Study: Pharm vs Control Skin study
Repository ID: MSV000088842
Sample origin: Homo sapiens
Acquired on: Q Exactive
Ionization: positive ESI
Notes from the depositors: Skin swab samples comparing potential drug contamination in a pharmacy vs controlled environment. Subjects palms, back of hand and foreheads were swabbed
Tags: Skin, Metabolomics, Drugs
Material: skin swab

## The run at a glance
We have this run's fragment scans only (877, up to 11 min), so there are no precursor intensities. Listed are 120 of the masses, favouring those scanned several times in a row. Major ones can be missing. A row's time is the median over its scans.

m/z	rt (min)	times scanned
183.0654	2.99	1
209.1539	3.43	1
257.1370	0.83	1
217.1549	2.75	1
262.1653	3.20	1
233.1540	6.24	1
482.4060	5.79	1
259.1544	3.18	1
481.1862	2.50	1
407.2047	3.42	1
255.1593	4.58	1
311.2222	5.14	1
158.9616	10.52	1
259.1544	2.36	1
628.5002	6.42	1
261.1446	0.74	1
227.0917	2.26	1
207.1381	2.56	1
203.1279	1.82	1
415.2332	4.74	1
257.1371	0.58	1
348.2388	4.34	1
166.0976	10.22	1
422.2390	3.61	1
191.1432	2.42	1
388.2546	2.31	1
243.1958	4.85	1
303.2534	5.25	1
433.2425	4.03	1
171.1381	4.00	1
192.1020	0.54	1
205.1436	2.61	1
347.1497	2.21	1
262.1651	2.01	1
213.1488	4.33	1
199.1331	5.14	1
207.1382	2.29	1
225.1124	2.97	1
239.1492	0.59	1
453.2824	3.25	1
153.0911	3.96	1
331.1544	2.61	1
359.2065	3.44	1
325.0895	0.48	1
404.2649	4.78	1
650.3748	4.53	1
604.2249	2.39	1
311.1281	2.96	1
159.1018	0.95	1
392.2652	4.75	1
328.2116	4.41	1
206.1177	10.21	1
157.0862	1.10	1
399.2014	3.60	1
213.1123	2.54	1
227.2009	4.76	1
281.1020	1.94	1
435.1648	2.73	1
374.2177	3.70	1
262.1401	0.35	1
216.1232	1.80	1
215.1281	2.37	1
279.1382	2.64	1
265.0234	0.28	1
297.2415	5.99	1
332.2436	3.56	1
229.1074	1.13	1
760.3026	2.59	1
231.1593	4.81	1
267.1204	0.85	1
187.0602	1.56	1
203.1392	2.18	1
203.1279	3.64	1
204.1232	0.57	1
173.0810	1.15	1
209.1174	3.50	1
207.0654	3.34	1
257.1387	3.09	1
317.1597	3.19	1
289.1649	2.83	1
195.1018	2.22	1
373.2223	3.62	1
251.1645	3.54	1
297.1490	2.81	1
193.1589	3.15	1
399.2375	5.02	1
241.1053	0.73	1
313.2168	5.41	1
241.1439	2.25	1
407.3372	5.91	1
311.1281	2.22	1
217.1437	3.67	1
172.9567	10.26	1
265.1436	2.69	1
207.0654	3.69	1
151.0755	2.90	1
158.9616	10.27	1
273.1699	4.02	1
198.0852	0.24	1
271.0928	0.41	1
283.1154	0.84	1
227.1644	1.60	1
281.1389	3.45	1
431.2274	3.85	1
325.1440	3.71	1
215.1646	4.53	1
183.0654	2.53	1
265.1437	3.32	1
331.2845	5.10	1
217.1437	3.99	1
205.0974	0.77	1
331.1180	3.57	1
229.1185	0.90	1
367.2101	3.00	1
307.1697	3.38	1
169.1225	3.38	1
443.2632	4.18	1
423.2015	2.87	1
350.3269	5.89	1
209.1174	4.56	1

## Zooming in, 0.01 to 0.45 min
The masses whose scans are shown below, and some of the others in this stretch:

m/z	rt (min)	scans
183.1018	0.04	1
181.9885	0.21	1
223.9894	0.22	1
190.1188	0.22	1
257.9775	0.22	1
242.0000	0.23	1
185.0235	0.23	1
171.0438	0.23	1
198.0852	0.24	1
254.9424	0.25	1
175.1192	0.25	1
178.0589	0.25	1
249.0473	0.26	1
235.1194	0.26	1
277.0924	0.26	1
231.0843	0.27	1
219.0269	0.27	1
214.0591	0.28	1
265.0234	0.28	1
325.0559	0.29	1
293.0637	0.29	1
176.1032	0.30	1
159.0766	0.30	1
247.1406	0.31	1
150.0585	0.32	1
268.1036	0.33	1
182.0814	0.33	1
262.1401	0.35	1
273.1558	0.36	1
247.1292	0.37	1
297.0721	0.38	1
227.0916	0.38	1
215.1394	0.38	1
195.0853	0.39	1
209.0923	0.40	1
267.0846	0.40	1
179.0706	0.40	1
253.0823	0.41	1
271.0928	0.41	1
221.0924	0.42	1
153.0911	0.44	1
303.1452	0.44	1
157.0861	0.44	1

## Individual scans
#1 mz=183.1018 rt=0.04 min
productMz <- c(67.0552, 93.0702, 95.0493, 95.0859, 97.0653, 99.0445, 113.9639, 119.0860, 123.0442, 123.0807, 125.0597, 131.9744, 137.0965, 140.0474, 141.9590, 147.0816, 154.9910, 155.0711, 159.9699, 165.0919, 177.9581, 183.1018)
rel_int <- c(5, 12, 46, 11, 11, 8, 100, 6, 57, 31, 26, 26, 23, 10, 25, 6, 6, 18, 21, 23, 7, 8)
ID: C10H15O3+; most likely C10H14O3 as [M+H]+. No structure assigned.
Assigned peaks:
- 67.0552 = C5H7+ (loss of C5H8O3)
- 93.0702 = C7H9+ (loss of C3H6O3)
- 95.0493 = C6H7O+ (loss of C4H8O2)
- 95.0859 = C7H11+ (loss of C3H4O3)
- 97.0653 = C6H9O+ (loss of C4H6O2)
- 99.0445 = C5H7O2+ (loss of C5H8O)
- 119.0860 = C9H11+ (loss of CH2O2 + H2O)
- 123.0442 = C7H7O2+ (loss of C3H8O)
- 125.0597 = C7H9O2+ (loss of C3H6O)
- 137.0965 = C9H13O+ (loss of CH2O2)
- 140.0474 = C7H8O3+•
- 155.0711 = C8H11O3+ (loss of C2H4)
- 165.0919 = C10H13O2+ (loss of H2O)
- 183.1018 = precursor

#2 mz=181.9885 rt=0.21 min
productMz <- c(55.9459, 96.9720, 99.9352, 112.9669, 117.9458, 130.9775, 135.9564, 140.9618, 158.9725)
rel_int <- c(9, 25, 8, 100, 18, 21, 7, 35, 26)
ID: Likely inorganic or metal-containing ion.

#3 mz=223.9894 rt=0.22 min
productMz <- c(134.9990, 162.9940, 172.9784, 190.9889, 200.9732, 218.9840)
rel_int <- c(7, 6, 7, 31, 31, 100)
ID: Likely metal adduct ion.

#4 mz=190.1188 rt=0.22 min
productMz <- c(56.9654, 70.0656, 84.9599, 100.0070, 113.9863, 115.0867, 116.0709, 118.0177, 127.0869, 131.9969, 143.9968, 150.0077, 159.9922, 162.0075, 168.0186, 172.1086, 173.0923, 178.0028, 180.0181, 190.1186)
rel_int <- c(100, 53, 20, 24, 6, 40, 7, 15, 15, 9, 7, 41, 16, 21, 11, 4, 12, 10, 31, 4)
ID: C7H16N3O3+; most likely C7H15N3O3 as [M+H]+. No structure assigned. Some main peaks are unassigned, so the spectrum may be mixed.

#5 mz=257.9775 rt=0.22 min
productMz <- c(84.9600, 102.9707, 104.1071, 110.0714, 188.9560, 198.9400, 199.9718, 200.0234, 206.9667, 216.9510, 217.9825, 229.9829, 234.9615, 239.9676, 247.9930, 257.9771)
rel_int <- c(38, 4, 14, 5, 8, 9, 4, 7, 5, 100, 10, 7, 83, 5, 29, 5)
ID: Likely inorganic or metal-containing ion.

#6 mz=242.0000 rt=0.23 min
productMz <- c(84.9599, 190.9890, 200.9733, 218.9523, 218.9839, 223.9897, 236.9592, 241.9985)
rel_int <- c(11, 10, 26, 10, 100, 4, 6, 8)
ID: Likely inorganic or metal-containing ion.

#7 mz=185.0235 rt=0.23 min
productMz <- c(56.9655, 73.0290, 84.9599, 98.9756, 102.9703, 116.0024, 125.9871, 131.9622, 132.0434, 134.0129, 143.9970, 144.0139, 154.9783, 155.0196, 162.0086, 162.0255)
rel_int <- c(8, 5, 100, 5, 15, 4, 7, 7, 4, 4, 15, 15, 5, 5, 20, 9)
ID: Probably not a sample metabolite as such: calcium adduct ion, CaC5H9N2O3+.

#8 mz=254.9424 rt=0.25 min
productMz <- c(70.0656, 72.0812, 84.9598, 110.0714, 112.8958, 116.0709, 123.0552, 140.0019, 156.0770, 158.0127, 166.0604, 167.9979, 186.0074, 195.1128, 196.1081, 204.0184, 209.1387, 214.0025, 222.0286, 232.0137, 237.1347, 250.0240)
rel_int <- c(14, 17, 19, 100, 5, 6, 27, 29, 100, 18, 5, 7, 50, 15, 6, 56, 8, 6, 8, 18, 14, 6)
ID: No confident match or formula.

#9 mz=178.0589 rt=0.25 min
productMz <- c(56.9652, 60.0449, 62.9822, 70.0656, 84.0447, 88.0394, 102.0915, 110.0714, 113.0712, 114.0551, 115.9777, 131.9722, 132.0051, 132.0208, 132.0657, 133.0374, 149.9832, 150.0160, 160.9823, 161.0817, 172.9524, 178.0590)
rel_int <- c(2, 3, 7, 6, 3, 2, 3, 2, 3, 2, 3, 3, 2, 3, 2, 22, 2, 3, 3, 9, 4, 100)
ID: Tentatively histidine, NC(Cc1c[nH]cn1)C(=O)O (C6H9N3O2, [M+Na]+).

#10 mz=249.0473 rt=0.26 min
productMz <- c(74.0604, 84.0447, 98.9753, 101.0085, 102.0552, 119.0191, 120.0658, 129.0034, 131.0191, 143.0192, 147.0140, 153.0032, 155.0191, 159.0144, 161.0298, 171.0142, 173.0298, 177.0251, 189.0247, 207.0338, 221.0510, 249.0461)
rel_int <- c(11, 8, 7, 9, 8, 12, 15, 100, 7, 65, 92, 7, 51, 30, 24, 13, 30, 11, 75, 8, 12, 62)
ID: Small ions: 102.0552 C4H8NO2+, 84.0447 C4H6NO+, 74.0604 C3H8NO+.

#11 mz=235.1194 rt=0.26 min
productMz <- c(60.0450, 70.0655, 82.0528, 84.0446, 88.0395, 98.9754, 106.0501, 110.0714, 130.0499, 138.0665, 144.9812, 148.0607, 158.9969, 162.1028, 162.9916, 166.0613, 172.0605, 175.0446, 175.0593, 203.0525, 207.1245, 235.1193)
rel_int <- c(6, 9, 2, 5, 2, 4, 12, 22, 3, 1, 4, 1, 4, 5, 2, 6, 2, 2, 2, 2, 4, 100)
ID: Likely Cyclo(his-pro), O=C1C(Cc2cnc[nH]2)N=C(O)C2CCCN12 (C11H14N4O2, [M+H]+).
Structure candidates for C11H14N4O2 [M+H]+, most likely first:
- Cyclo(his-pro), O=C1C(Cc2cnc[nH]2)N=C(O)C2CCCN12 (0.79)
- other (0.21)
Assigned peaks:
- 60.0450 = C2H6NO+ (loss of C9H9N3O)
- 70.0655 = C4H8N+ pyrrolinium (proline/pyrrolidine immonium)
- 84.0446 = C4H6NO+ (loss of C7H9N3O)
- 88.0395 = C3H6NO2+ (loss of C8H9N3)
- 110.0714 = C5H8N3+ histidine immonium
- 138.0665 = C6H8N3O+ (loss of C5H7NO)
- 162.1028 = C9H12N3+ (loss of C2H3NO2)
- 166.0613 = C7H8N3O2+ (loss of C4H7N)
- 207.1245 = C10H15N4O+ (loss of CO)
- 235.1193 = precursor

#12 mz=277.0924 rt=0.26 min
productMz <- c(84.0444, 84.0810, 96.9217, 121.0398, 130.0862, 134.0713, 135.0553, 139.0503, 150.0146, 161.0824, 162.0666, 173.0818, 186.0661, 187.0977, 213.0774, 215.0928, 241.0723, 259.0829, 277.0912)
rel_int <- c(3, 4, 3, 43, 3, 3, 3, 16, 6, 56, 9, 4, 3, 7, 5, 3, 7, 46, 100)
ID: Losses from the precursor: H2O to 259.0829, 2 H2O to 241.0723. Small ions: 161.0824 C8H9N4+, 139.0503 C6H7N2O2+, 84.0810 C5H10N+, 84.0444 C4H6NO+.

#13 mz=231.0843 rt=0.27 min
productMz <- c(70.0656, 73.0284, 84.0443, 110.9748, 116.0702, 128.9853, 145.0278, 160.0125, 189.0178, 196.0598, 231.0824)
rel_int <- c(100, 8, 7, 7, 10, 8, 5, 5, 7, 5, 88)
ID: Small ions: 84.0443 C4H6NO+, 73.0284 C3H5O2+, 70.0656 C4H8N+.

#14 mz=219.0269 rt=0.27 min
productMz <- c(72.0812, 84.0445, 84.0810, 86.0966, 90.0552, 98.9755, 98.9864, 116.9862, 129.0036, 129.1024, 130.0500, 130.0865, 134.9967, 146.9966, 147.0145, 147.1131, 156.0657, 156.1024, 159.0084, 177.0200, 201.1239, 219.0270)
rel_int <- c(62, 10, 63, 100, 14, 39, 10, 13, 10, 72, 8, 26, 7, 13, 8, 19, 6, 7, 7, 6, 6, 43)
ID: Small ions: 130.0500 C5H8NO3+, 90.0552 C3H8NO2+, 84.0445 C4H6NO+.

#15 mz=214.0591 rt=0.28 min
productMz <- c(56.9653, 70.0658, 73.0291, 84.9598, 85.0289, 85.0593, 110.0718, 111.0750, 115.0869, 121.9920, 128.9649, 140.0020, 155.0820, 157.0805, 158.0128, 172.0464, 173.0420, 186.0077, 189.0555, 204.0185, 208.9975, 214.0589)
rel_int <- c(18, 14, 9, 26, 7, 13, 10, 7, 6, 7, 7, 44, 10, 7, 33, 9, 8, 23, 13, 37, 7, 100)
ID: Ion formula C6H13KN3O3+; adduct and structure open. This ion alone may not settle the call.

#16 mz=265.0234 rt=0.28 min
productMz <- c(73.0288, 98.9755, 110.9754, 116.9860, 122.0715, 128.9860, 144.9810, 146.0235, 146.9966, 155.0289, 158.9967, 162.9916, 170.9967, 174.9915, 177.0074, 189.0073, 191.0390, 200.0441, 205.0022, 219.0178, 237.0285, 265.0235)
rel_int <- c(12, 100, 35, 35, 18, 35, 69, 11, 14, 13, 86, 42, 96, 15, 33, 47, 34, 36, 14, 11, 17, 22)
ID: Probably not a sample metabolite as such: calcium adduct ion, CaC7H13O8+.

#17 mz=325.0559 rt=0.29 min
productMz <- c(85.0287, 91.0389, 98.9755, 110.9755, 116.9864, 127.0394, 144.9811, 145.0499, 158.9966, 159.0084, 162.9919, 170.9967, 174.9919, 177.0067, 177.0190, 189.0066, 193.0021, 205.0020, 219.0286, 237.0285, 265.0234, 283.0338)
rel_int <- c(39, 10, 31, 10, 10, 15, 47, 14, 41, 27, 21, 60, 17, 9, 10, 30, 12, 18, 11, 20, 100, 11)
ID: Small ions: 145.0499 C6H9O4+, 127.0394 C6H7O3+, 91.0389 C3H7O3+, 85.0287 C4H5O2+.

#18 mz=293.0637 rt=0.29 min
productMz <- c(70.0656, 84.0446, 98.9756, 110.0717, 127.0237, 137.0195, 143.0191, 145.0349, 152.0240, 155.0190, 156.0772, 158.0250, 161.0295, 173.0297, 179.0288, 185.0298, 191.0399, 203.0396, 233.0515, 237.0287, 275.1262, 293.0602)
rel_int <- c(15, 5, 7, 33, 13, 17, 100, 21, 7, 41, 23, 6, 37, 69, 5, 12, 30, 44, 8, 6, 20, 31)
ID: Small ions: 156.0772 C6H10N3O2+, 110.0717 C5H8N3+, 84.0446 C4H6NO+, 70.0656 C4H8N+.

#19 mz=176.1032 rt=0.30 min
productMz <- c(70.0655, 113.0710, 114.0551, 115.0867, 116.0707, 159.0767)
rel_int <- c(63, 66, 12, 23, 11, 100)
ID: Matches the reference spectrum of Citrulline. Formula C6H13N3O3, ion [M+H]+, structure NC(=O)NCCCC(N)C(=O)O. Regioisomers cannot be ruled out by MS2.
Assigned peaks:
- 70.0655 = C4H8N+ (loss of C2H6N2O3)
- 113.0710 = C5H9N2O+ (loss of CH5NO2)
- 114.0551 = C5H8NO2+ (loss of CH6N2O)
- 115.0867 = C5H11N2O+ (loss of CH3NO2)
- 116.0707 = C5H10NO2+ (loss of CH4N2O)
- 159.0767 = C6H11N2O3+ (loss of NH3)

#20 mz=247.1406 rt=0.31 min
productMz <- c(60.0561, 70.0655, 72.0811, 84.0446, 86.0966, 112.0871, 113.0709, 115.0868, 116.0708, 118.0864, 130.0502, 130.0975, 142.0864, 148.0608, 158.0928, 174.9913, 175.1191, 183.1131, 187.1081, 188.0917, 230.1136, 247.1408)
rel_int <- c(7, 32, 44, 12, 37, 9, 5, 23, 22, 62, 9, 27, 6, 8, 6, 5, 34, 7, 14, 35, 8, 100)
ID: Ion formula probably C9H19N4O4+.
Assigned peaks:
- 70.0655 = C4H8N+ (loss of C5H11N3O4)
- 72.0811 = C4H10N+ (loss of C5H9N3O4)
- 84.0446 = C4H6NO+ (loss of C5H13N3O3)
- 86.0966 = C5H12N+ (loss of C4H7N3O4)
- 112.0871 = C5H10N3+ (loss of C4H9NO4)
- 113.0709 = C5H9N2O+ (loss of C4H10N2O3)
- 115.0868 = C5H11N2O+ (loss of C4H8N2O3)
- 116.0708 = C5H10NO2+ (loss of C4H9N3O2)
- 118.0864 = C5H12NO2+ (loss of C4H7N3O2)
- 130.0502 = C5H8NO3+ (loss of C4H11N3O)
- 130.0975 = C5H12N3O+ (loss of C4H7NO3)
- 142.0864 = C7H12NO2+ (loss of C2H7N3O2)
- 148.0608 = C5H10NO4+ (loss of C4H9N3)
- 158.0928 = C6H12N3O2+ (loss of C3H7NO2)
- 175.1191 = C6H15N4O2+ (loss of C3H4O2)
- 187.1081 = C8H15N2O3+ (loss of CH4N2O)
- 188.0917 = C8H14NO4+ (loss of CH5N3)
- 230.1136 = C9H16N3O4+ (loss of NH3)
- 247.1408 = precursor

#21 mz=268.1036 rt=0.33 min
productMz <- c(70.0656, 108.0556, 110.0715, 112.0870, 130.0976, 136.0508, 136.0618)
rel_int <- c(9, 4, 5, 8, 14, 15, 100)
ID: Tentatively Adenosine, Nc1ncnc2c1ncn2C1OC(CO)C(O)C1O or a related isomer (C10H13N5O4, [M+H]+).
Structure candidates for C10H13N5O4 [M+H]+, most likely first:
- Adenosine, Nc1ncnc2c1ncn2C1OC(CO)C(O)C1O (0.16)
- other (0.84)
Assigned peaks:
- 70.0656 = C4H8N+ (loss of C6H6N4O4)
- 108.0556 = C5H6N3+ (loss of C5H8N2O4)
- 110.0715 = C5H8N3+ (loss of C5H6N2O4)
- 112.0870 = C5H10N3+ (loss of C5H4N2O4)
- 136.0508 = C6H6N3O+ (loss of C4H8N2O3)
- 136.0618 = C5H6N5+ (loss of C5H8O4)

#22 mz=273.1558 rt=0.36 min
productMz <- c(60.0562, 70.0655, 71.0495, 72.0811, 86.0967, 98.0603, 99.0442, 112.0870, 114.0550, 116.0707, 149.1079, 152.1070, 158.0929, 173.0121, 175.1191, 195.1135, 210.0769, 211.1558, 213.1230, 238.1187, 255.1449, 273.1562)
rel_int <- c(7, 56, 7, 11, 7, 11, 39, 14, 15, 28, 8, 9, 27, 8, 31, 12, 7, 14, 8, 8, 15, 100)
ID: C11H21N4O4+; most likely C11H20N4O4 as [M+H]+. No structure assigned.
Structure candidates for C11H20N4O4 [M+H]+, most likely first:
- CC(=O)CCC(=O)NC(CCCNC(=N)N)C(=O)O (in silico) (0.12)
- other (0.88)
Assigned peaks:
- 70.0655 = C4H8N+
- 71.0495 = C4H7O+
- 72.0811 = C4H10N+
- 86.0967 = C5H12N+ (loss of C6H9N3O4)
- 98.0603 = C5H8NO+ (loss of C6H13N3O3)
- 99.0442 = C5H7O2+ (loss of C6H14N4O2)
- 112.0870 = C5H10N3+ (loss of C6H11NO4)
- 114.0550 = C5H8NO2+ (loss of C6H13N3O2)
- 116.0707 = C5H10NO2+ (loss of C6H11N3O2)
- 149.1079 = C9H13N2+ (loss of C2H8N2O4)
- 152.1070 = C9H14NO+ (loss of C2H7N3O3)
- 158.0929 = C6H12N3O2+ (loss of C5H9NO2)
- 175.1191 = C6H15N4O2+ (loss of C5H6O2)
- 195.1135 = C10H15N2O2+ (loss of CH6N2O2)
- 211.1558 = C10H19N4O+ (loss of CH2O3)
- 213.1230 = C10H17N2O3+ (loss of CH4N2O)
- 238.1187 = C11H16N3O3+ (loss of H2O + NH3)
- 255.1449 = C11H19N4O3+ (loss of H2O)
- 273.1562 = precursor

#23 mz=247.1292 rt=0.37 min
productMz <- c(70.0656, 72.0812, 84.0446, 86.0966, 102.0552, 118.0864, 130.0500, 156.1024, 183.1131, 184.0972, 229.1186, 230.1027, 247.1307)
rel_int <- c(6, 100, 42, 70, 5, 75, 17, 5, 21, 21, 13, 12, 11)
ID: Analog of gamma-Glutamylleucine (CC(C)CC(NC(=O)CCC(N)C(=O)O)C(=O)O); mass difference -14.0157, -CH2. Ion C10H19N2O5+, neutral C10H18N2O5. Most simply one CH2 fewer (demethylated form or lower homolog), position undetermined. Treat the relationship as a lead only.
Assigned peaks:
- 72.0812 = C4H10N+ (loss of C6H9NO5)
- 84.0446 = C4H6NO+ (loss of C6H13NO4)
- 86.0966 = C5H12N+ (loss of C5H7NO5)
- 102.0552 = C4H8NO2+ (loss of C6H11NO3)
- 118.0864 = C5H12NO2+ (loss of C5H7NO3)
- 130.0500 = C5H8NO3+ (loss of C5H11NO2)
- 156.1024 = C8H14NO2+ (loss of C2H5NO3)
- 184.0972 = C9H14NO3+ (loss of CH5NO2)
- 229.1186 = C10H17N2O4+ (loss of H2O)
- 230.1027 = C10H16NO5+ (loss of NH3)
- 247.1307 = precursor

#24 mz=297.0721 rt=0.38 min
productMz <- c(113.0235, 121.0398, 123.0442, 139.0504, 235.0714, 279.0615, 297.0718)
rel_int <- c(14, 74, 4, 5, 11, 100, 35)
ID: Ion formula probably C12H13N2O7+.
Assigned peaks:
- 113.0235 = C5H5O3+ (loss of C7H8N2O4)
- 121.0398 = C6H5N2O+ (loss of C6H8O6)
- 139.0504 = C6H7N2O2+ (loss of C6H6O5)
- 235.0714 = C11H11N2O4+ (loss of CH2O3)
- 279.0615 = C12H11N2O6+ (loss of H2O)
- 297.0718 = precursor

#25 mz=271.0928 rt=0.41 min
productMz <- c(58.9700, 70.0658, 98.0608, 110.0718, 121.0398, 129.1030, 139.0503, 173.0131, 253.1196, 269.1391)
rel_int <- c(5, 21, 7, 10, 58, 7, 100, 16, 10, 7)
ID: C11H15N2O6+; most likely C11H14N2O6 as [M+H]+. No structure assigned.
Structure candidates for C11H14N2O6 [M+H]+, most likely first:
- Clitidine, N=c1ccn(C2OC(CO)C(O)C2O)cc1C(=O)O (0.17)
- other (0.83)
Assigned peaks:
- 70.0658 = C4H8N+
- 98.0608 = C5H8NO+ (loss of C6H7NO5)
- 121.0398 = C6H5N2O+ (loss of C5H10O5)
- 139.0503 = C6H7N2O2+ (loss of C5H8O4)

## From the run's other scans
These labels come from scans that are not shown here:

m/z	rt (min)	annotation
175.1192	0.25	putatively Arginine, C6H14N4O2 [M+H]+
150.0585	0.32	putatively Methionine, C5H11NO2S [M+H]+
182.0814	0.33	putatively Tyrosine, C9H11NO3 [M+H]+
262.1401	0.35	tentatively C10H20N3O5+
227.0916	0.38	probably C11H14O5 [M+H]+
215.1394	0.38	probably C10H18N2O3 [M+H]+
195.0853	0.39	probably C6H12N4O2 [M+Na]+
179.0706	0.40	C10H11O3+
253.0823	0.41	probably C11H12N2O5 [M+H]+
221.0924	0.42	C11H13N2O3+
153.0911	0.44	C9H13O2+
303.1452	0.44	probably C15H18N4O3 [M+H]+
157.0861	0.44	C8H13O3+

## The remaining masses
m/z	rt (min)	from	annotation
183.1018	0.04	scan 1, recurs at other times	probably C10H14O3 [M+H]+ (perhaps background, or a peak's tail)
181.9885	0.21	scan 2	probably an inorganic or metal-containing ion
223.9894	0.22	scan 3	probably a metal adduct ion
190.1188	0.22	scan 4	probably C7H15N3O3 [M+H]+ (the spectrum may be mixed)
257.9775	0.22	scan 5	probably an inorganic or metal-containing ion
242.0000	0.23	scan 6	probably an inorganic or metal-containing ion
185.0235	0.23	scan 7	probably a calcium adduct ion
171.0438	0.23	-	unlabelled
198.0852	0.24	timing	probably [M+Na]+ of the molecule that gives 176.1032 (putatively Citrulline)
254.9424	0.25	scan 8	unlabelled
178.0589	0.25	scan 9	tentatively histidine, C6H9N3O2 [M+Na]+
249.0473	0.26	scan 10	unlabelled
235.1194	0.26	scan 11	likely Cyclo(his-pro), C11H14N4O2 [M+H]+
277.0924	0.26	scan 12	unlabelled
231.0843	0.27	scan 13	unlabelled
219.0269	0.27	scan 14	unlabelled
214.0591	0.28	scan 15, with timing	probably [M+K]+ of the molecule that gives 176.1032 (putatively Citrulline)
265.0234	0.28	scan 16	probably a calcium adduct ion
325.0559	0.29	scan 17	unlabelled
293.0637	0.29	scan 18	unlabelled
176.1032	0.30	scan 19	putatively Citrulline, C6H13N3O3 [M+H]+
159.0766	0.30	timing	probably [M+H-NH3]+ of the molecule that gives 176.1032 (putatively Citrulline)
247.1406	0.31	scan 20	tentatively C9H19N4O4+
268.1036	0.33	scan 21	tentatively Adenosine or an isomer, C10H13N5O4 [M+H]+
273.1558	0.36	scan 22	probably C11H20N4O4 [M+H]+
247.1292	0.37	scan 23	C10H19N2O5+
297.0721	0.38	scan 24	tentatively C12H13N2O7+
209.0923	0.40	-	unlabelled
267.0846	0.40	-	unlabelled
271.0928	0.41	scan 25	probably C11H14N2O6 [M+H]+

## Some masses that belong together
- At 0.30 min, 4 masses probably come from one molecule, putatively Citrulline (C6H13N3O3): 176.1032 [M+H]+, 198.0852 [M+Na]+, 214.0591 [M+K]+ and 159.0766 [M+H-NH3]+.